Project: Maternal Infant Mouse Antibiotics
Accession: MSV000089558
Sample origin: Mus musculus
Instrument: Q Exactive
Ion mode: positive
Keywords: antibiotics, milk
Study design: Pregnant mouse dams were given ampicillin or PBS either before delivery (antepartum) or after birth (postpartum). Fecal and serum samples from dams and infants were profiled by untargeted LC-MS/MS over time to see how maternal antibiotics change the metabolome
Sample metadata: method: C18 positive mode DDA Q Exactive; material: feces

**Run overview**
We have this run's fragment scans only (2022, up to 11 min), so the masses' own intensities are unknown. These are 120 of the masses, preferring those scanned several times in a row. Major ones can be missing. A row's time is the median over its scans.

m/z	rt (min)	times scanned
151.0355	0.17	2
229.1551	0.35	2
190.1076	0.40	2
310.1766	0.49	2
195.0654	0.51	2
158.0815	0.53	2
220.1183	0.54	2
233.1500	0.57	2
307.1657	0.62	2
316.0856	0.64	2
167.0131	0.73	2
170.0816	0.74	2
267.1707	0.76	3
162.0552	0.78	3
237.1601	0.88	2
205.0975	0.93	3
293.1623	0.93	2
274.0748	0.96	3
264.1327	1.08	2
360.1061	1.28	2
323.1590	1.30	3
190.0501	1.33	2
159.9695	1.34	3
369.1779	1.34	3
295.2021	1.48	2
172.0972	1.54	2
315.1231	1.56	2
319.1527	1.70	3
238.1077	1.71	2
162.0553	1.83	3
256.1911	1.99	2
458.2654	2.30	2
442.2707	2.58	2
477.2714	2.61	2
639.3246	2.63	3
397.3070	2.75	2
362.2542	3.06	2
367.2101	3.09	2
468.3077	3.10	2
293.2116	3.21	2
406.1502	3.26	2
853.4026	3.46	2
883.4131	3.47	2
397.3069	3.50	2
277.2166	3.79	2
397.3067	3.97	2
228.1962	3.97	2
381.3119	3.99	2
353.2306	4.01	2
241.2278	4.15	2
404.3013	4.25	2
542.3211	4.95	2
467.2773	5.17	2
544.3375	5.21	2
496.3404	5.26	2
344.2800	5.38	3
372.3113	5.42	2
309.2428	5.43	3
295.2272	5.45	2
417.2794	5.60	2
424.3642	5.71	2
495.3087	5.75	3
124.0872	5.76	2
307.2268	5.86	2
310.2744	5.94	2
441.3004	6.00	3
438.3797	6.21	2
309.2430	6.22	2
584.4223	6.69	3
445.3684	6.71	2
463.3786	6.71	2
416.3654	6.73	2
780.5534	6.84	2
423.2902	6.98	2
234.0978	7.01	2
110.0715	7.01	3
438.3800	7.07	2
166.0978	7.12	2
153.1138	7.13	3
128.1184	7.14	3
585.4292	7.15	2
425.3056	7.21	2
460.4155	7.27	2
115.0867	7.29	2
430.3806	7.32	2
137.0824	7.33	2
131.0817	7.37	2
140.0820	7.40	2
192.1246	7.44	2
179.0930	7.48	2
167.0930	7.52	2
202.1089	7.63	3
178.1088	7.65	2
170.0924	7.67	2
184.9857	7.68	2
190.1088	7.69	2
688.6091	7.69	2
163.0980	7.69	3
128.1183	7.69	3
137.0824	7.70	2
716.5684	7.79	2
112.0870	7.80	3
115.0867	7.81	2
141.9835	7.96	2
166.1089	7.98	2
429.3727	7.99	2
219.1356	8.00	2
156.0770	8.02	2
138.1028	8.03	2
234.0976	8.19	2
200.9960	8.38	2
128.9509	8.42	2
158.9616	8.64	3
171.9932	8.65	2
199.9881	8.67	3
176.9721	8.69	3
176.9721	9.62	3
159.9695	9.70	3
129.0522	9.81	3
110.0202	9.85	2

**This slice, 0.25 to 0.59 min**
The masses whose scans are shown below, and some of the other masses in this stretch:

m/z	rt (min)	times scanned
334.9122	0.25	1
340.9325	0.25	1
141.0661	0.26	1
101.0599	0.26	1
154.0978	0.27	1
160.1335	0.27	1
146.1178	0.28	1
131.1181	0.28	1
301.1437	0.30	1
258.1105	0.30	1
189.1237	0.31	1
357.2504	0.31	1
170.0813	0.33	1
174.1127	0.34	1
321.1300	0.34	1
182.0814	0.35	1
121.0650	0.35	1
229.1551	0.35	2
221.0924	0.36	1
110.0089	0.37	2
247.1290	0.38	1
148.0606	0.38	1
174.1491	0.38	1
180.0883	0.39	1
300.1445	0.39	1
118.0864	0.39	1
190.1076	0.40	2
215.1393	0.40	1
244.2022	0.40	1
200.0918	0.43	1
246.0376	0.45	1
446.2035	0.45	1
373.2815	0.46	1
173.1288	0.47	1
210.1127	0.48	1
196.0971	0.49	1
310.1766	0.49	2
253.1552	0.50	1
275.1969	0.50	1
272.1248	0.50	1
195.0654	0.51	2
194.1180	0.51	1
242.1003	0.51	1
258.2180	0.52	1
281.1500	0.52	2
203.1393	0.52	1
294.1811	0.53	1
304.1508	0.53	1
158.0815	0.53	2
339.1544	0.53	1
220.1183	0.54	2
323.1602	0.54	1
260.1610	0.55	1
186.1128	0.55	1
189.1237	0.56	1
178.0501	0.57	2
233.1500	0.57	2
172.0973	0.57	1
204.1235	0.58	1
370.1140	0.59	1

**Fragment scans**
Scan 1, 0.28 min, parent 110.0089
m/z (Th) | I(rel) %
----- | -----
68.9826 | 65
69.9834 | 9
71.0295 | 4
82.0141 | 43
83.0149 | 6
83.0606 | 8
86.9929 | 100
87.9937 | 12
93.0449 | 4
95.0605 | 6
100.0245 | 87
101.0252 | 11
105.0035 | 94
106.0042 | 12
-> Probably not a sample metabolite as such: magnesium adduct ion, MgC3H4NO2+. Confidence 0.96.

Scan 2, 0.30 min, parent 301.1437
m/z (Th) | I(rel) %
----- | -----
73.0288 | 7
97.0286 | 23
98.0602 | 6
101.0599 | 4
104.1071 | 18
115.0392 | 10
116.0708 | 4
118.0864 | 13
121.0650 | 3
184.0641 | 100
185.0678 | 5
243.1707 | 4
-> By mass alone: 118.0864 C5H12NO2+, 115.0392 C5H7O3+, 104.1071 C5H14NO+, 98.0602 C5H8NO+, 97.0286 C5H5O2+, 73.0288 C3H5O2+. Often a marker: 104.1071 (choline); isomers are possible. No formula scored well. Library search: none.

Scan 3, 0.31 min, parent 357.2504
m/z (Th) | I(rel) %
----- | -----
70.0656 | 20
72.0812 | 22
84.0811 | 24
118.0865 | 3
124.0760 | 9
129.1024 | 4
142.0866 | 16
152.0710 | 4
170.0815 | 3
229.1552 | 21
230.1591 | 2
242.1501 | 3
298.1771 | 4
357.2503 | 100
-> Ion formula probably C17H33N4O4+. This spectrum alone may not be enough to confirm it. Confidence 0.65.
Peaks: m/z 70.0656 C4H8N+; m/z 72.0812 C4H10N+; m/z 84.0811 C5H10N+; m/z 118.0865 C5H12NO2+; m/z 124.0760 C7H10NO+; m/z 129.1024 C6H13N2O+; m/z 142.0866 C7H12NO2+; m/z 152.0710 C8H10NO2+; m/z 170.0815 C8H12NO3+; m/z 229.1552 C11H21N2O3+; m/z 242.1501 C11H20N3O3+; m/z 298.1771 C14H24N3O4+ loss of C3H9N; m/z 357.2503 precursor

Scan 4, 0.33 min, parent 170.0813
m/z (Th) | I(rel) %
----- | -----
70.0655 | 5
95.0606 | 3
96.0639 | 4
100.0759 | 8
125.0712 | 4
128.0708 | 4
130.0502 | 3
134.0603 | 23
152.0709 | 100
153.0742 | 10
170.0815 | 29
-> [M+H]+ of C8H11NO3; best candidate, uncertain: pyridoxine, Cc1ncc(CO)c(CO)c1O. Confidence 0.70.
Chance of each structure for C8H11NO3 [M+H]+: pyridoxine, Cc1ncc(CO)c(CO)c1O, p=0.70; none of these, p=0.30
Peaks: m/z 70.0655 C4H8N+; m/z 100.0759 C5H10NO+ loss of C3H2O2; m/z 128.0708 C6H10NO2+ loss of C2H2O; m/z 134.0603 C8H8NO+ loss of 2 H2O; m/z 152.0709 C8H10NO2+ loss of H2O; m/z 170.0815 precursor

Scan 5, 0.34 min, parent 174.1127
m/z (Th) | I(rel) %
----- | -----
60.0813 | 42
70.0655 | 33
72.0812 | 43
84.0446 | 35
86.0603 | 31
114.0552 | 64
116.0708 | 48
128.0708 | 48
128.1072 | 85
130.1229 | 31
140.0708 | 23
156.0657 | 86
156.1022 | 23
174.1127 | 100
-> Ion C8H16NO3+, likely [M+H]+ of C8H15NO3; structure open. Confidence 0.93.
Peaks: m/z 60.0813 C3H10N+; m/z 70.0655 C4H8N+; m/z 72.0812 C4H10N+; m/z 84.0446 C4H6NO+ loss of C4H10O2; m/z 86.0603 C4H8NO+ loss of C4H8O2; m/z 114.0552 C5H8NO2+ loss of C3H8O; m/z 116.0708 C5H10NO2+ loss of C3H6O; m/z 128.0708 C6H10NO2+ loss of C2H6O; m/z 128.1072 C7H14NO+ loss of CH2O2; m/z 130.1229 C7H16NO+ loss of CO2; m/z 140.0708 C7H10NO2+; m/z 156.1022 C8H14NO2+ loss of H2O; m/z 174.1127 precursor

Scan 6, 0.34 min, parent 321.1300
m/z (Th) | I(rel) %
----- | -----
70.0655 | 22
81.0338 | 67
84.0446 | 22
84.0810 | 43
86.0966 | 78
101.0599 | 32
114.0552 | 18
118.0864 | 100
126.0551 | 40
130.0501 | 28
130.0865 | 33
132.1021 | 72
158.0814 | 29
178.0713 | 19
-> Ion C12H21N2O8+, likely [M+H]+ of C12H20N2O8; structure open. Confidence 0.87.
Peaks: m/z 70.0655 C4H8N+; m/z 81.0338 C5H5O+; m/z 84.0446 C4H6NO+; m/z 84.0810 C5H10N+; m/z 86.0966 C5H12N+; m/z 101.0599 C5H9O2+; m/z 114.0552 C5H8NO2+; m/z 118.0864 C5H12NO2+; m/z 126.0551 C6H8NO2+; m/z 130.0501 C5H8NO3+; m/z 130.0865 C6H12NO2+; m/z 132.1021 C6H14NO2+; m/z 158.0814 C7H12NO3+; m/z 178.0713 C6H12NO5+

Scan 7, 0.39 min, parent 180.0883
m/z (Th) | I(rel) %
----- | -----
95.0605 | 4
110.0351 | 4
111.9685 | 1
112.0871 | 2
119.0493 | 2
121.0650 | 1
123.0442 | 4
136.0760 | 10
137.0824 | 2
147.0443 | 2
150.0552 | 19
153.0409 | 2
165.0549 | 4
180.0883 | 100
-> Ion formula probably C7H10N5O+. This spectrum alone may not be enough to confirm it.

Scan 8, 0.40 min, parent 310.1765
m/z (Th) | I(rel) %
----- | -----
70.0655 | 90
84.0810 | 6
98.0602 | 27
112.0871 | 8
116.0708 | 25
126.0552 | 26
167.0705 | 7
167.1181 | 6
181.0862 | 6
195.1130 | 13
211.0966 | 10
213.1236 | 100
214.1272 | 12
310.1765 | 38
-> [M+H]+ of C15H23N3O4; probably Pro-Pro-Pro, O=C(O)C1CCCN1C(=O)C1CCCN1C(=O)C1CCCN1 or a near isomer. Confidence 0.76. Class: Polypeptides.
Peaks: m/z 70.0655 C4H8N+; m/z 84.0810 C5H10N+; m/z 98.0602 C5H8NO+; m/z 112.0871 C5H10N3+; m/z 116.0708 C5H10NO2+; m/z 126.0552 C6H8NO2+; m/z 167.0705 C9H11O3+; m/z 167.1181 C9H15N2O+; m/z 181.0862 C10H13O3+; m/z 195.1130 C10H15N2O2+; m/z 211.0966 C11H15O4+ loss of C4H9N3; m/z 213.1236 C10H17N2O3+ loss of C5H7NO; m/z 310.1765 precursor

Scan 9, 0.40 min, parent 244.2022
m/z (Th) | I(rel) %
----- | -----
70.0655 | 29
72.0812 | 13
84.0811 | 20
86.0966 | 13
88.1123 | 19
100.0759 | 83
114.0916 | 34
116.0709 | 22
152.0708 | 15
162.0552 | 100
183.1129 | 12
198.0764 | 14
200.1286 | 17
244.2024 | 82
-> Ion C12H26N3O2+, likely [M+H]+ of C12H25N3O2; structure open. Confidence 0.89. Class: Carboxylic acids and derivatives. This scan alone may not settle the call.
Chance of each structure for C12H25N3O2 [M+H]+: CCC(=O)NCCCCNCCCNC(C)=O (in silico), p=0.10; CCC(=O)NCCCNCCCCNC(C)=O (in silico), p=0.04; none of these, p=0.86
Peaks: m/z 70.0655 C4H8N+; m/z 72.0812 C4H10N+; m/z 84.0811 C5H10N+; m/z 86.0966 C5H12N+; m/z 88.1123 C5H14N+; m/z 100.0759 C5H10NO+; m/z 114.0916 C6H12NO+; m/z 116.0709 C5H10NO2+; m/z 244.2024 precursor

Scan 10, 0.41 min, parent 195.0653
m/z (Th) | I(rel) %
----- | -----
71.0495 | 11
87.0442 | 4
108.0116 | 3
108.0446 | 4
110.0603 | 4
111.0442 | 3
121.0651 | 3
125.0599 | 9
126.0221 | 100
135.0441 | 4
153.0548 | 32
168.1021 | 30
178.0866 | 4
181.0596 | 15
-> Ion formula C10H11O4+; adduct and structure open. This scan alone may not settle the call. Much of the strong signal is not assigned to this ion.

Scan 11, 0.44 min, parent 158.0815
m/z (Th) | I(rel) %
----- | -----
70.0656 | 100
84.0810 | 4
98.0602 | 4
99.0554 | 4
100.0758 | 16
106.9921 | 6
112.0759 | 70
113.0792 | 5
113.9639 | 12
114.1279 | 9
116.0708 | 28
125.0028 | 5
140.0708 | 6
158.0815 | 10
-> Likely N-acetylproline, CC(=O)N1CCCC1C(=O)O (C7H11NO3, [M+H]+). Confidence 0.71.
Chance of each structure for C7H11NO3 [M+H]+: N-acetylproline, CC(=O)N1CCCC1C(=O)O, p=0.71; none of these, p=0.29
Peaks: m/z 70.0656 C4H8N+ pyrrolinium (proline/pyrrolidine immonium); m/z 98.0602 C5H8NO+ loss of C2H4O2; m/z 100.0758 C5H10NO+ loss of C2H2O2; m/z 112.0759 C6H10NO+ loss of CH2O2; m/z 116.0708 C5H10NO2+ loss of C2H2O; m/z 140.0708 C7H10NO2+ loss of H2O; m/z 158.0815 precursor

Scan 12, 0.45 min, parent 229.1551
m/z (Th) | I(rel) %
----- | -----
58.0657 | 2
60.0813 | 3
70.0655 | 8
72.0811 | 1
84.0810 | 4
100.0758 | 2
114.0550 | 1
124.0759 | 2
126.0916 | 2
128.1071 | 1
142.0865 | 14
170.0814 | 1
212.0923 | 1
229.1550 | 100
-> [M]+ of C11H21N2O3; best candidate, uncertain: Tmap, CC(C(=O)N1CCCC1C(=O)[O-])[N+](C)(C)C. Confidence 0.68. Class: Carboxylic acids and derivatives.
Chance of each structure for C11H20N2O3 [M]+: Tmap, CC(C(=O)N1CCCC1C(=O)[O-])[N+](C)(C)C, p=0.68; none of these, p=0.32
Peaks: m/z 58.0657 C3H8N+; m/z 60.0813 C3H10N+; m/z 70.0655 C4H8N+; m/z 72.0811 C4H10N+; m/z 84.0810 C5H10N+; m/z 100.0758 C5H10NO+; m/z 114.0550 C5H8NO2+; m/z 124.0759 C7H10NO+; m/z 126.0916 C7H12NO+; m/z 128.1071 C7H14NO+; m/z 142.0865 C7H12NO2+ loss of C4H9NO; m/z 170.0814 C8H12NO3+ loss of C3H9N; m/z 229.1550 precursor

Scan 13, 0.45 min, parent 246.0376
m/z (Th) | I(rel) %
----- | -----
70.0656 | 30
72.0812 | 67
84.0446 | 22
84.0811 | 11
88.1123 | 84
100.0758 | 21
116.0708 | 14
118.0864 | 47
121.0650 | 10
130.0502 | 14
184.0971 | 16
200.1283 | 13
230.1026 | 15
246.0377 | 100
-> By mass alone: 121.0650 C8H9O+, 84.0446 C4H6NO+. Often a marker: 84.0446 (glutamate or glutamine fragment); isomers are possible. No formula scored well. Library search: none.

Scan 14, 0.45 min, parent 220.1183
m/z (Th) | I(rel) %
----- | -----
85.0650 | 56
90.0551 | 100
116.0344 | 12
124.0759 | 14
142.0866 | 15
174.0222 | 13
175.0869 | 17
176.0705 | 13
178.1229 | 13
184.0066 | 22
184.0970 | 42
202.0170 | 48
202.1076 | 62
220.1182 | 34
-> [M+H]+ of C9H17NO5; best candidate, uncertain: pantothenic acid, CC(C)(CO)C(O)C(=O)NCCC(=O)O. Confidence 0.58.
Chance of each structure for C9H17NO5 [M+H]+: pantothenic acid, CC(C)(CO)C(O)C(=O)NCCC(=O)O, p=0.58; COC(=O)CNC(=O)C(O)C(C)(C)CO, p=0.03; none of these, p=0.39
Peaks: m/z 85.0650 C5H9O+; m/z 90.0551 C3H8NO2+; m/z 116.0344 C4H6NO3+; m/z 124.0759 C7H10NO+; m/z 142.0866 C7H12NO2+ loss of C2H6O3; m/z 184.0970 C9H14NO3+ loss of 2 H2O; m/z 202.1076 C9H16NO4+ loss of H2O; m/z 220.1182 precursor

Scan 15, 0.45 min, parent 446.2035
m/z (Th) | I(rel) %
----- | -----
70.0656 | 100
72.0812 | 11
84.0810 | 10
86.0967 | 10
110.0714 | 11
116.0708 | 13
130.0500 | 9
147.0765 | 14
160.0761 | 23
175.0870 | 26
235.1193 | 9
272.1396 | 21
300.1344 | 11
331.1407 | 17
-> Ion C21H28N5O6+, likely [M+H]+ of C21H27N5O6; structure open. Confidence 0.98.
Peaks: m/z 70.0656 C4H8N+; m/z 72.0812 C4H10N+; m/z 84.0810 C5H10N+; m/z 86.0967 C5H12N+; m/z 110.0714 C5H8N3+; m/z 116.0708 C5H10NO2+; m/z 130.0500 C5H8NO3+; m/z 147.0765 C5H11N2O3+; m/z 160.0761 C10H10NO+; m/z 175.0870 C10H11N2O+; m/z 235.1193 C11H15N4O2+; m/z 272.1396 C15H18N3O2+; m/z 300.1344 C16H18N3O3+; m/z 331.1407 C16H19N4O4+

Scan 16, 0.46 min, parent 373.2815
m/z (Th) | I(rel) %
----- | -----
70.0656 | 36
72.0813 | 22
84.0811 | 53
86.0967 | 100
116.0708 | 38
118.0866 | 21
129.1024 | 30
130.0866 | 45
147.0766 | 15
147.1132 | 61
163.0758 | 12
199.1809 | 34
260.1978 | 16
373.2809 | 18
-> Level 3: C18H36N4O4 | [M+H]+ | isoleucylisoleucyllysine or isomer | CCC(C)C(N)C(=O)NC(C(=O)NC(CCCCN)C(=O)O)C(C)CC. (Organic Polymers / Polypeptides).
Peaks: m/z 70.0656 C4H8N+; m/z 72.0813 C4H10N+; m/z 84.0811 C5H10N+; m/z 86.0967 C5H12N+; m/z 116.0708 C5H10NO2+; m/z 118.0866 C5H12NO2+; m/z 129.1024 C6H13N2O+; m/z 130.0866 C6H12NO2+; m/z 147.1132 C6H15N2O2+; m/z 199.1809 C11H23N2O+; m/z 260.1978 C12H26N3O3+; m/z 373.2809 precursor

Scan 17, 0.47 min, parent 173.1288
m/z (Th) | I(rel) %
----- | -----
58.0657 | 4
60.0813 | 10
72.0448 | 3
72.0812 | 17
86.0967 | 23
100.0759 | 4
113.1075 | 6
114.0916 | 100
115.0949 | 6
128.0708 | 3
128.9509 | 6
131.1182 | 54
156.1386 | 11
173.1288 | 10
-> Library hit: N-(4-acetamidobutyl)acetamide; C8H16N2O2; [M+H]+; CC(=O)NCCCCNC(C)=O.
Peaks: m/z 72.0448 C3H6NO+; m/z 72.0812 C4H10N+; m/z 86.0967 C5H12N+ loss of C3H5NO2; m/z 100.0759 C5H10NO+ from *CCCNC(C)=O; m/z 113.1075 C6H13N2+ loss of C2H4O2; m/z 114.0916 C6H12NO+ from *CCCCNC(C)=O; m/z 128.0708 C6H10NO2+ loss of C2H7N; m/z 131.1182 C6H15N2O+ loss of C2H2O; m/z 173.1288 precursor

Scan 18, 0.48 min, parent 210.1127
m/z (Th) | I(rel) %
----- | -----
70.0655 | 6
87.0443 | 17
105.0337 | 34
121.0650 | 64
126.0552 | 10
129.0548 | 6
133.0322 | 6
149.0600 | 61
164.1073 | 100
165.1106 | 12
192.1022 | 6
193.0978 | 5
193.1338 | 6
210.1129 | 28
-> Ion C11H16NO3+, likely [M+H]+ of C11H15NO3; structure open. Confidence 0.91.
Chance of each structure for C11H15NO3 [M+H]+: 2-(2-hydroxyethylamino)-3-phenylpropanoic acid, O=C(O)C(Cc1ccccc1)NCCO, p=0.21; none of these, p=0.79
Peaks: m/z 70.0655 C4H8N+; m/z 87.0443 C4H7O2+; m/z 105.0337 C7H5O+; m/z 121.0650 C8H9O+ loss of C3H7NO2; m/z 126.0552 C6H8NO2+ loss of C5H8O; m/z 129.0548 C6H9O3+ loss of C5H7N; m/z 149.0600 C9H9O2+ loss of C2H7NO; m/z 164.1073 C10H14NO+ loss of CH2O2; m/z 192.1022 C11H14NO2+ loss of H2O; m/z 210.1129 precursor

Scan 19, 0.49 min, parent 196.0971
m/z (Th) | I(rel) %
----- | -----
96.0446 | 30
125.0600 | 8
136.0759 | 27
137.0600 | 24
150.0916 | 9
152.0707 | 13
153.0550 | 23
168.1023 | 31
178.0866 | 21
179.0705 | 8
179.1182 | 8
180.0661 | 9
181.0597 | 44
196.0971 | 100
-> Ion C10H14NO3+, likely [M+H]+ of C10H13NO3; structure open. Confidence 0.85.
Chance of each structure for C10H13NO3 [M+H]+: N-Acetyldopamine, CC(=O)NCCc1ccc(O)c(O)c1, p=0.15; Luteoethanone B, COC1=CC(C(C)=O)=CN(C)C12CO2, p=0.04; none of these, p=0.81
Peaks: m/z 96.0446 C5H6NO+; m/z 125.0600 C7H9O2+ loss of C3H5NO; m/z 136.0759 C8H10NO+ loss of C2H4O2; m/z 137.0600 C8H9O2+ loss of C2H5NO; m/z 150.0916 C9H12NO+ loss of CH2O2; m/z 152.0707 C8H10NO2+ loss of C2H4O; m/z 153.0550 C8H9O3+ loss of C2H5N; m/z 168.1023 C9H14NO2+ loss of CO; m/z 178.0866 C10H12NO2+ loss of H2O; m/z 179.0705 C10H11O3+ loss of NH3; m/z 180.0661 C9H10NO3+ loss of CH4; m/z 196.0971 precursor

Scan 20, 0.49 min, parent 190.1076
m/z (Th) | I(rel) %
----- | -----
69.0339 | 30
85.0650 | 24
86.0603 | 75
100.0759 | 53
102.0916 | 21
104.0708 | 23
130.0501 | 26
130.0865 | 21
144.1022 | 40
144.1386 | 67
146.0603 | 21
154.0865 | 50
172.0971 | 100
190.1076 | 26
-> Ion formula C8H16NO4+; adduct and structure open. Confidence 1.00.
Peaks: m/z 69.0339 C4H5O+; m/z 85.0650 C5H9O+; m/z 86.0603 C4H8NO+; m/z 100.0759 C5H10NO+ loss of C3H6O3; m/z 102.0916 C5H12NO+ loss of C3H4O3; m/z 104.0708 C4H10NO2+ loss of C4H6O2; m/z 130.0501 C5H8NO3+ loss of C3H8O; m/z 130.0865 C6H12NO2+ loss of C2H4O2; m/z 144.1022 C7H14NO2+ loss of CH2O2; m/z 154.0865 C8H12NO2+ loss of 2 H2O; m/z 172.0971 C8H14NO3+ loss of H2O; m/z 190.1076 precursor

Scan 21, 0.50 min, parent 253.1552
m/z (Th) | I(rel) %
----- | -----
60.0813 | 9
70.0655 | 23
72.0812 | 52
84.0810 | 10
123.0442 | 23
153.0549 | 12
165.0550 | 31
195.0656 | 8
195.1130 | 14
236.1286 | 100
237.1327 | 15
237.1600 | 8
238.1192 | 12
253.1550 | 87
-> Likely N-(4-aminobutyl)-3-(3,4-dihydroxyphenyl)propanimidic acid, NCCCCNC(=O)CCc1ccc(O)c(O)c1 (C13H20N2O3, [M+H]+). Confidence 0.71. Class: Phenols.
Chance of each structure for C13H20N2O3 [M+H]+: N-(4-aminobutyl)-3-(3,4-dihydroxyphenyl)propanimidic acid, NCCCCNC(=O)CCc1ccc(O)c(O)c1, p=0.71; none of these, p=0.29
Peaks: m/z 60.0813 C3H10N+; m/z 70.0655 C4H8N+; m/z 72.0812 C4H10N+ from *CCCCN; m/z 84.0810 C5H10N+; m/z 123.0442 C7H7O2+ from *Cc1ccc(O)c(O)c1; m/z 153.0549 C8H9O3+; m/z 165.0550 C9H9O3+ from *C(=O)CCc1ccc(O)c(O)c1; m/z 195.1130 C10H15N2O2+ loss of C3H6O; m/z 236.1286 C13H18NO3+ loss of NH3; m/z 253.1550 precursor

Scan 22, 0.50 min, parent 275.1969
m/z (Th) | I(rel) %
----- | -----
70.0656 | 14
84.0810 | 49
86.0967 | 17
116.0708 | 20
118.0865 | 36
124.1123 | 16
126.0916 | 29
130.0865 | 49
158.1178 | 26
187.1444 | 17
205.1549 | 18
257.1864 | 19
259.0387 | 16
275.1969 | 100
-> Ion formula probably C13H27N2O4+. Confidence 0.70.
Peaks: m/z 70.0656 C4H8N+; m/z 84.0810 C5H10N+; m/z 86.0967 C5H12N+; m/z 116.0708 C5H10NO2+; m/z 118.0865 C5H12NO2+; m/z 124.1123 C8H14N+; m/z 126.0916 C7H12NO+; m/z 130.0865 C6H12NO2+; m/z 158.1178 C8H16NO2+; m/z 187.1444 C9H19N2O2+ loss of C4H8O2; m/z 205.1549 C9H21N2O3+ loss of C4H6O; m/z 257.1864 C13H25N2O3+ loss of H2O; m/z 275.1969 precursor

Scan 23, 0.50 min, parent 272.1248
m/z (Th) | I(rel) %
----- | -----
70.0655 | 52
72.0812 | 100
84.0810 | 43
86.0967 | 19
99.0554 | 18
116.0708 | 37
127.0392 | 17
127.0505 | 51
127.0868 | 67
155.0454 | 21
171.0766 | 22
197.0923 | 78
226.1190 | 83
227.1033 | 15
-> Ion formula C11H18N3O5+; adduct and structure open. Confidence 0.97.
Peaks: m/z 70.0655 C4H8N+; m/z 72.0812 C4H10N+; m/z 84.0810 C5H10N+; m/z 86.0967 C5H12N+; m/z 99.0554 C4H7N2O+; m/z 116.0708 C5H10NO2+; m/z 127.0392 C6H7O3+; m/z 127.0505 C5H7N2O2+; m/z 127.0868 C6H11N2O+; m/z 155.0454 C6H7N2O3+; m/z 171.0766 C7H11N2O3+; m/z 197.0923 C9H13N2O3+ loss of C2H5NO2; m/z 226.1190 C10H16N3O3+ loss of CH2O2; m/z 227.1033 C10H15N2O4+ loss of CH3NO

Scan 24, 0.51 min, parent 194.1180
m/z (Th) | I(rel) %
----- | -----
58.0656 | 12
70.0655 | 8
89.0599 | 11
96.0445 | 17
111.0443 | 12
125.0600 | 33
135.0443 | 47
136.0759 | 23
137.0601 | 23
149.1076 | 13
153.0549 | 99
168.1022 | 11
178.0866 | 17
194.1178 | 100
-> Ion C11H16NO2+, likely [M+H]+ of C11H15NO2; structure open. Confidence 0.81.
Peaks: m/z 58.0656 C3H8N+; m/z 70.0655 C4H8N+; m/z 96.0445 C5H6NO+ loss of C6H10O; m/z 111.0443 C6H7O2+ loss of C5H9N; m/z 125.0600 C7H9O2+ loss of C4H7N; m/z 135.0443 C8H7O2+ loss of C3H9N; m/z 136.0759 C8H10NO+ loss of C3H6O; m/z 137.0601 C8H9O2+ loss of C3H7N; m/z 168.1022 C9H14NO2+ loss of C2H2; m/z 178.0866 C10H12NO2+ loss of CH4; m/z 194.1178 precursor

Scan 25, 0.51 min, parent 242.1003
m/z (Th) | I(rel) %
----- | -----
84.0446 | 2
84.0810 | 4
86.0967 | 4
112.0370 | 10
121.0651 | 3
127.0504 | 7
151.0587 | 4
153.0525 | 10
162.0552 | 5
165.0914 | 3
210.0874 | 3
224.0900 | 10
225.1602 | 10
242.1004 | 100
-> Elutes with scan 14, and the two masses fit one molecule, C9H17NO5, as [M+H]+ there and [M+Na]+ here. [M+Na]+ of C9H17NO5; probably pantothenic acid, CC(C)(CO)C(O)C(=O)NCCC(=O)O or a near isomer. Confidence 0.77.
Chance of each structure for C9H17NO5 [M+Na]+: pantothenic acid, CC(C)(CO)C(O)C(=O)NCCC(=O)O, p=0.48; 2-[(2,4-dihydroxy-3,3-dimethylbutanoyl)amino]propanoic acid, CC(NC(=O)C(O)C(C)(C)CO)C(=O)O, p=0.04; none of these, p=0.48
Peaks: m/z 84.0446 C4H6NO+; m/z 84.0810 C5H10N+; m/z 86.0967 C5H12N+; m/z 112.0370 C3H7NNaO2+; m/z 121.0651 C8H9O+; m/z 153.0525 C6H10NaO3+ loss of C3H7NO2; m/z 224.0900 C9H15NNaO4+ loss of H2O; m/z 242.1004 precursor

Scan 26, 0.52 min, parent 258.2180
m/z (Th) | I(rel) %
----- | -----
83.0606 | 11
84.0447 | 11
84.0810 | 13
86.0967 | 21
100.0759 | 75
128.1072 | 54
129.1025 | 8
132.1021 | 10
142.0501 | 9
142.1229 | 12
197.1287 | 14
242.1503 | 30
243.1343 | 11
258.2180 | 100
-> Ion C13H28N3O2+, likely [M+H]+ of C13H27N3O2; structure open. Confidence 0.88.
Chance of each structure for C13H27N3O2 [M+H]+: CCCC(=O)NCCCCNCCCNC(C)=O (in silico), p=0.12; CCCC(=O)NCCCNCCCCNC(C)=O (in silico), p=0.05; none of these, p=0.83
Peaks: m/z 83.0606 C4H7N2+; m/z 84.0447 C4H6NO+; m/z 84.0810 C5H10N+; m/z 86.0967 C5H12N+; m/z 100.0759 C5H10NO+; m/z 128.1072 C7H14NO+; m/z 129.1025 C6H13N2O+; m/z 132.1021 C6H14NO2+; m/z 142.1229 C8H16NO+; m/z 258.2180 precursor

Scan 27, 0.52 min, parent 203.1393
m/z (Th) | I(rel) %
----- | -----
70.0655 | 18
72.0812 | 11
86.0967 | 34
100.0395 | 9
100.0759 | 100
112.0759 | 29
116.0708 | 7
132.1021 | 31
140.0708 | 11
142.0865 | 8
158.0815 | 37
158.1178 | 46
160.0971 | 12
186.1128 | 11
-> Ion C9H19N2O3+, likely [M+H]+ of C9H18N2O3; structure open. Confidence 0.92. Class: Carboxylic acids and derivatives.
Chance of each structure for C9H18N2O3 [M+H]+: Ala-Leu, CC(C)CC(NC(=O)C(C)N)C(=O)O, p=0.11; Ala-Ile, CCC(C)C(NC(=O)C(C)N)C(=O)O, p=0.08; none of these, p=0.81
Peaks: m/z 70.0655 C4H8N+; m/z 72.0812 C4H10N+; m/z 86.0967 C5H12N+; m/z 100.0395 C4H6NO2+; m/z 100.0759 C5H10NO+; m/z 112.0759 C6H10NO+ loss of C3H9NO2; m/z 116.0708 C5H10NO2+ loss of C4H9NO; m/z 132.1021 C6H14NO2+ loss of C3H5NO; m/z 140.0708 C7H10NO2+; m/z 142.0865 C7H12NO2+ loss of C2H7NO; m/z 158.0815 C7H12NO3+ loss of C2H7N; m/z 158.1178 C8H16NO2+ loss of CH3NO; m/z 160.0971 C7H14NO3+ loss of C2H5N; m/z 186.1128 C9H16NO3+ loss of NH3

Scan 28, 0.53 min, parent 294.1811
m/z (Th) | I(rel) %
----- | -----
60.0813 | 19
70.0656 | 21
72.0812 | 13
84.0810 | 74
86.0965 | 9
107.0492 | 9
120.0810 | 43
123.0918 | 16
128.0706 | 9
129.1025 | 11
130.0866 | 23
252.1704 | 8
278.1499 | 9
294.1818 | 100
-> Ion formula probably C15H24N3O3+. This scan alone may not settle the call. Confidence 0.73.
Chance of each structure for C15H23N3O3 [M+H]+: Lysylphenylalanine, NCCCCC(N)C(=O)NC(Cc1ccccc1)C(=O)O, p=0.08; phenylalanyllysine, NCCCCC(NC(=O)C(N)Cc1ccccc1)C(=O)O, p=0.08; none of these, p=0.84
Peaks: m/z 60.0813 C3H10N+; m/z 70.0656 C4H8N+; m/z 72.0812 C4H10N+; m/z 84.0810 C5H10N+; m/z 86.0965 C5H12N+; m/z 107.0492 C7H7O+; m/z 120.0810 C8H10N+; m/z 123.0918 C7H11N2+; m/z 128.0706 C6H10NO2+; m/z 129.1025 C6H13N2O+; m/z 130.0866 C6H12NO2+; m/z 252.1704 C13H22N3O2+ loss of C2H2O; m/z 278.1499 C14H20N3O3+ loss of CH4; m/z 294.1818 precursor

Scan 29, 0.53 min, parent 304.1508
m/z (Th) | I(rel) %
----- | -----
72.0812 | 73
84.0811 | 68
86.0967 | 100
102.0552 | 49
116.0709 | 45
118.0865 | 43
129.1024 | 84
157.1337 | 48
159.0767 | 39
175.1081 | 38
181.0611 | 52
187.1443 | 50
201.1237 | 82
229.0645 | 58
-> Ion formula probably C12H22N3O6+. Confidence 0.80.
Chance of each structure for C12H21N3O6 [M+H]+: Glu-Gly-Val, CC(C)C(NC(=O)CNC(=O)C(N)CCC(=O)O)C(=O)O, p=0.07; Glu-Val-Gly, CC(C)C(NC(=O)C(N)CCC(=O)O)C(=O)NCC(=O)O, p=0.05; Gly-Glu-Val, CC(C)C(NC(=O)C(CCC(=O)O)NC(=O)CN)C(=O)O, p=0.03; none of these, p=0.85
Peaks: m/z 72.0812 C4H10N+; m/z 84.0811 C5H10N+; m/z 86.0967 C5H12N+; m/z 102.0552 C4H8NO2+; m/z 116.0709 C5H10NO2+; m/z 118.0865 C5H12NO2+; m/z 129.1024 C6H13N2O+; m/z 157.1337 C8H17N2O+; m/z 159.0767 C6H11N2O3+; m/z 175.1081 C7H15N2O3+; m/z 187.1443 C9H19N2O2+; m/z 201.1237 C9H17N2O3+

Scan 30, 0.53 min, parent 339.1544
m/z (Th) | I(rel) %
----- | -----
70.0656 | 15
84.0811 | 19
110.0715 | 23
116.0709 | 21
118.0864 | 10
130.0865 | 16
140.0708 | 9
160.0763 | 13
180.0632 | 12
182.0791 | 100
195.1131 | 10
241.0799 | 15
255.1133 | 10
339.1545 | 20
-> Ion formula probably C16H23N2O6+. This scan alone may not settle the call. Confidence 0.69.
Peaks: m/z 70.0656 C4H8N+; m/z 84.0811 C5H10N+; m/z 116.0709 C5H10NO2+; m/z 118.0864 C5H12NO2+; m/z 130.0865 C6H12NO2+; m/z 140.0708 C7H10NO2+; m/z 160.0763 C10H10NO+; m/z 195.1131 C10H15N2O2+; m/z 255.1133 C15H15N2O2+; m/z 339.1545 precursor

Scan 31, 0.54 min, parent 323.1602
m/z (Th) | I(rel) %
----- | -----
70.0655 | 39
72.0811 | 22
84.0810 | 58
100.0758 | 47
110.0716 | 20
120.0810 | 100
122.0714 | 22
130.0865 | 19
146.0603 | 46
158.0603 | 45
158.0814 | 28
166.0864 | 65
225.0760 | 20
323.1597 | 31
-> Ion formula probably C16H23N2O5+. Confidence 0.69.
Peaks: m/z 70.0655 C4H8N+; m/z 72.0811 C4H10N+; m/z 84.0810 C5H10N+; m/z 100.0758 C5H10NO+; m/z 120.0810 C8H10N+; m/z 130.0865 C6H12NO2+; m/z 146.0603 C9H8NO+; m/z 158.0603 C10H8NO+; m/z 158.0814 C7H12NO3+; m/z 166.0864 C9H12NO2+; m/z 225.0760 C11H13O5+ loss of C5H10N2; m/z 323.1597 precursor

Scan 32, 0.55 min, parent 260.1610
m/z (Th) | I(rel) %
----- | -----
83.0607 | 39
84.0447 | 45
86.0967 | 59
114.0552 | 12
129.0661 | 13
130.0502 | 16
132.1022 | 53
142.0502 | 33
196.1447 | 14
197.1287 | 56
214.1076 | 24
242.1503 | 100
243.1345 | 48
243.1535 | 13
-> Ion C11H22N3O4+, likely [M+H]+ of C11H21N3O4; structure open. Confidence 0.95. Class: Carboxylic acids and derivatives.
Chance of each structure for C11H21N3O4 [M+H]+: Gln-Ile, CCC(C)C(NC(=O)C(N)CCC(N)=O)C(=O)O, p=0.10; Gln-Leu, CC(C)CC(NC(=O)C(N)CCC(N)=O)C(=O)O, p=0.06; none of these, p=0.84
Peaks: m/z 83.0607 C4H7N2+; m/z 84.0447 C4H6NO+; m/z 86.0967 C5H12N+; m/z 114.0552 C5H8NO2+; m/z 129.0661 C5H9N2O2+; m/z 130.0502 C5H8NO3+; m/z 132.1022 C6H14NO2+; m/z 142.0502 C6H8NO3+; m/z 196.1447 C10H18N3O+ loss of CH2O2 + H2O; m/z 197.1287 C10H17N2O2+ loss of CH5NO2; m/z 214.1076 C10H16NO4+ loss of CH6N2; m/z 242.1503 C11H20N3O3+ loss of H2O; m/z 243.1345 C11H19N2O4+ loss of NH3

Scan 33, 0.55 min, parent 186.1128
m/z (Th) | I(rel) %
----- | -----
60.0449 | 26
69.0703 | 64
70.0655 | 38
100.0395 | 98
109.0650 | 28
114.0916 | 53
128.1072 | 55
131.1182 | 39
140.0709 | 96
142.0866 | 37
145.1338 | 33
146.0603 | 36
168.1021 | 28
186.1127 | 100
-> Elutes with scan 27, and the two masses fit one molecule, C9H18N2O3, as [M+H]+ there and [M+H-NH3]+ here. The ion is then C9H16NO3+.
Peaks: m/z 60.0449 C2H6NO+; m/z 69.0703 C5H9+; m/z 70.0655 C4H8N+; m/z 100.0395 C4H6NO2+ loss of C5H10O; m/z 109.0650 C7H9O+ loss of C2H7NO2; m/z 114.0916 C6H12NO+ loss of C3H4O2; m/z 128.1072 C7H14NO+ loss of C2H2O2; m/z 140.0709 C7H10NO2+ loss of C2H6O; m/z 142.0866 C7H12NO2+ loss of C2H4O; m/z 168.1021 C9H14NO2+ loss of H2O; m/z 186.1127 precursor

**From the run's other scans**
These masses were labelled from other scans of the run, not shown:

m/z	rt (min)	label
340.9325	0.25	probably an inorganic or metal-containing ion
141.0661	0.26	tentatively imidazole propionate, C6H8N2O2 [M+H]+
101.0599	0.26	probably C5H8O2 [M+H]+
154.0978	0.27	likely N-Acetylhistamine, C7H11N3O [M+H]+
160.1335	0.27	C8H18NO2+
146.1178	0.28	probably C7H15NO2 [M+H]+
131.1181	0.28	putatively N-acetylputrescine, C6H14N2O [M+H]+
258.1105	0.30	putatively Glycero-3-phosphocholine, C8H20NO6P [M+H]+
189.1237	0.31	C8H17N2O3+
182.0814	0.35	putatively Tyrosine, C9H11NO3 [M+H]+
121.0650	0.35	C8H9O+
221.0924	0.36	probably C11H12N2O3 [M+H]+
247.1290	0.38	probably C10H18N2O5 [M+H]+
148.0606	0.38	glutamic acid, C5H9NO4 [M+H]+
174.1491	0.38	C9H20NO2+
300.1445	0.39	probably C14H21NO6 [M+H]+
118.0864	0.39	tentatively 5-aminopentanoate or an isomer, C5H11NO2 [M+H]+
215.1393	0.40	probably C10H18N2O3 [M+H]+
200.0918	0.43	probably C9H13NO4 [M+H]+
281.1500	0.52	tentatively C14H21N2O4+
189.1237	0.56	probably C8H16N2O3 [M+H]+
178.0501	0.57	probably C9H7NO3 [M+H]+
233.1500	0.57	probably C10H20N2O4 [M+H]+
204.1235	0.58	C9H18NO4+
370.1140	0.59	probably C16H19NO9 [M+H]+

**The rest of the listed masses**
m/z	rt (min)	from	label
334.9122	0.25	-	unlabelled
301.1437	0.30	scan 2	unlabelled
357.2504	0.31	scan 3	tentatively C17H33N4O4+
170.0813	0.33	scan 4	tentatively pyridoxine, C8H11NO3 [M+H]+
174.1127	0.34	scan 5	probably C8H15NO3 [M+H]+
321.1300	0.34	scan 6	probably C12H20N2O8 [M+H]+
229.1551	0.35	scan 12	tentatively Tmap, C11H21N2O3 [M]+
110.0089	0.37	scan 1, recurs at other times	probably a magnesium adduct ion (perhaps background, or a peak's tail)
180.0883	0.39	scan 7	tentatively C7H10N5O+
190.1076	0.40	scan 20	C8H16NO4+
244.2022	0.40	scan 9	probably C12H25N3O2 [M+H]+
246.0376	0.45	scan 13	unlabelled
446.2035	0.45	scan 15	probably C21H27N5O6 [M+H]+
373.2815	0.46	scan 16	tentatively isoleucylisoleucyllysine or an isomer, C18H36N4O4 [M+H]+
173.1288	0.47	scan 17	putatively N-(4-acetamidobutyl)acetamide, C8H16N2O2 [M+H]+
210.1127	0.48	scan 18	probably C11H15NO3 [M+H]+
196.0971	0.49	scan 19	probably C10H13NO3 [M+H]+
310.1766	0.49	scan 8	likely Pro-Pro-Pro or an isomer, C15H23N3O4 [M+H]+
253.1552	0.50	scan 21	likely N-(4-aminobutyl)-3-(3,4-dihydroxyphenyl)propanimidic acid, C13H20N2O3 [M+H]+
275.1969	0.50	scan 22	tentatively C13H27N2O4+
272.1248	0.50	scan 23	C11H18N3O5+
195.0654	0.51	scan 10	probably C10H11O4+ (the spectrum may be mixed)
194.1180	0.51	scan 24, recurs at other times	probably C11H15NO2 [M+H]+ (perhaps background, or a peak's tail)
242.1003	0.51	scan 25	likely pantothenic acid or an isomer, C9H17NO5 [M+Na]+
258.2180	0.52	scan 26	probably C13H27N3O2 [M+H]+
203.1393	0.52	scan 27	probably C9H18N2O3 [M+H]+
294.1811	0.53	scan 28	tentatively C15H24N3O3+
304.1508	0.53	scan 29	tentatively C12H22N3O6+
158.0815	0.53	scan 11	likely N-acetylproline, C7H11NO3 [M+H]+
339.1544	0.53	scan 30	tentatively C16H23N2O6+
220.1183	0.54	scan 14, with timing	probably [M+H]+ of the molecule that gives 242.1003 (likely pantothenic acid or an isomer)
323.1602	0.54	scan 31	tentatively C16H23N2O5+
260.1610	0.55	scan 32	probably C11H21N3O4 [M+H]+
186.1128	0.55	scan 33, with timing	probably [M+H-NH3]+ of the molecule that gives 203.1393 (C9H18N2O3)
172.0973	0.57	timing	probably [M+H-NH3]+ of the molecule that gives 189.1237 (C8H16N2O3)

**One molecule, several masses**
- At 0.51 min, 2 masses probably come from one molecule, likely pantothenic acid or an isomer (C9H17NO5): 242.1003 [M+Na]+ and 220.1183 [M+H]+.
- At 0.52 min, 2 masses probably come from one molecule, C9H18N2O3: 203.1393 [M+H]+ and 186.1128 [M+H-NH3]+.
- At 0.56 min, 2 masses probably come from one molecule, C8H16N2O3: 189.1237 [M+H]+ and 172.0973 [M+H-NH3]+.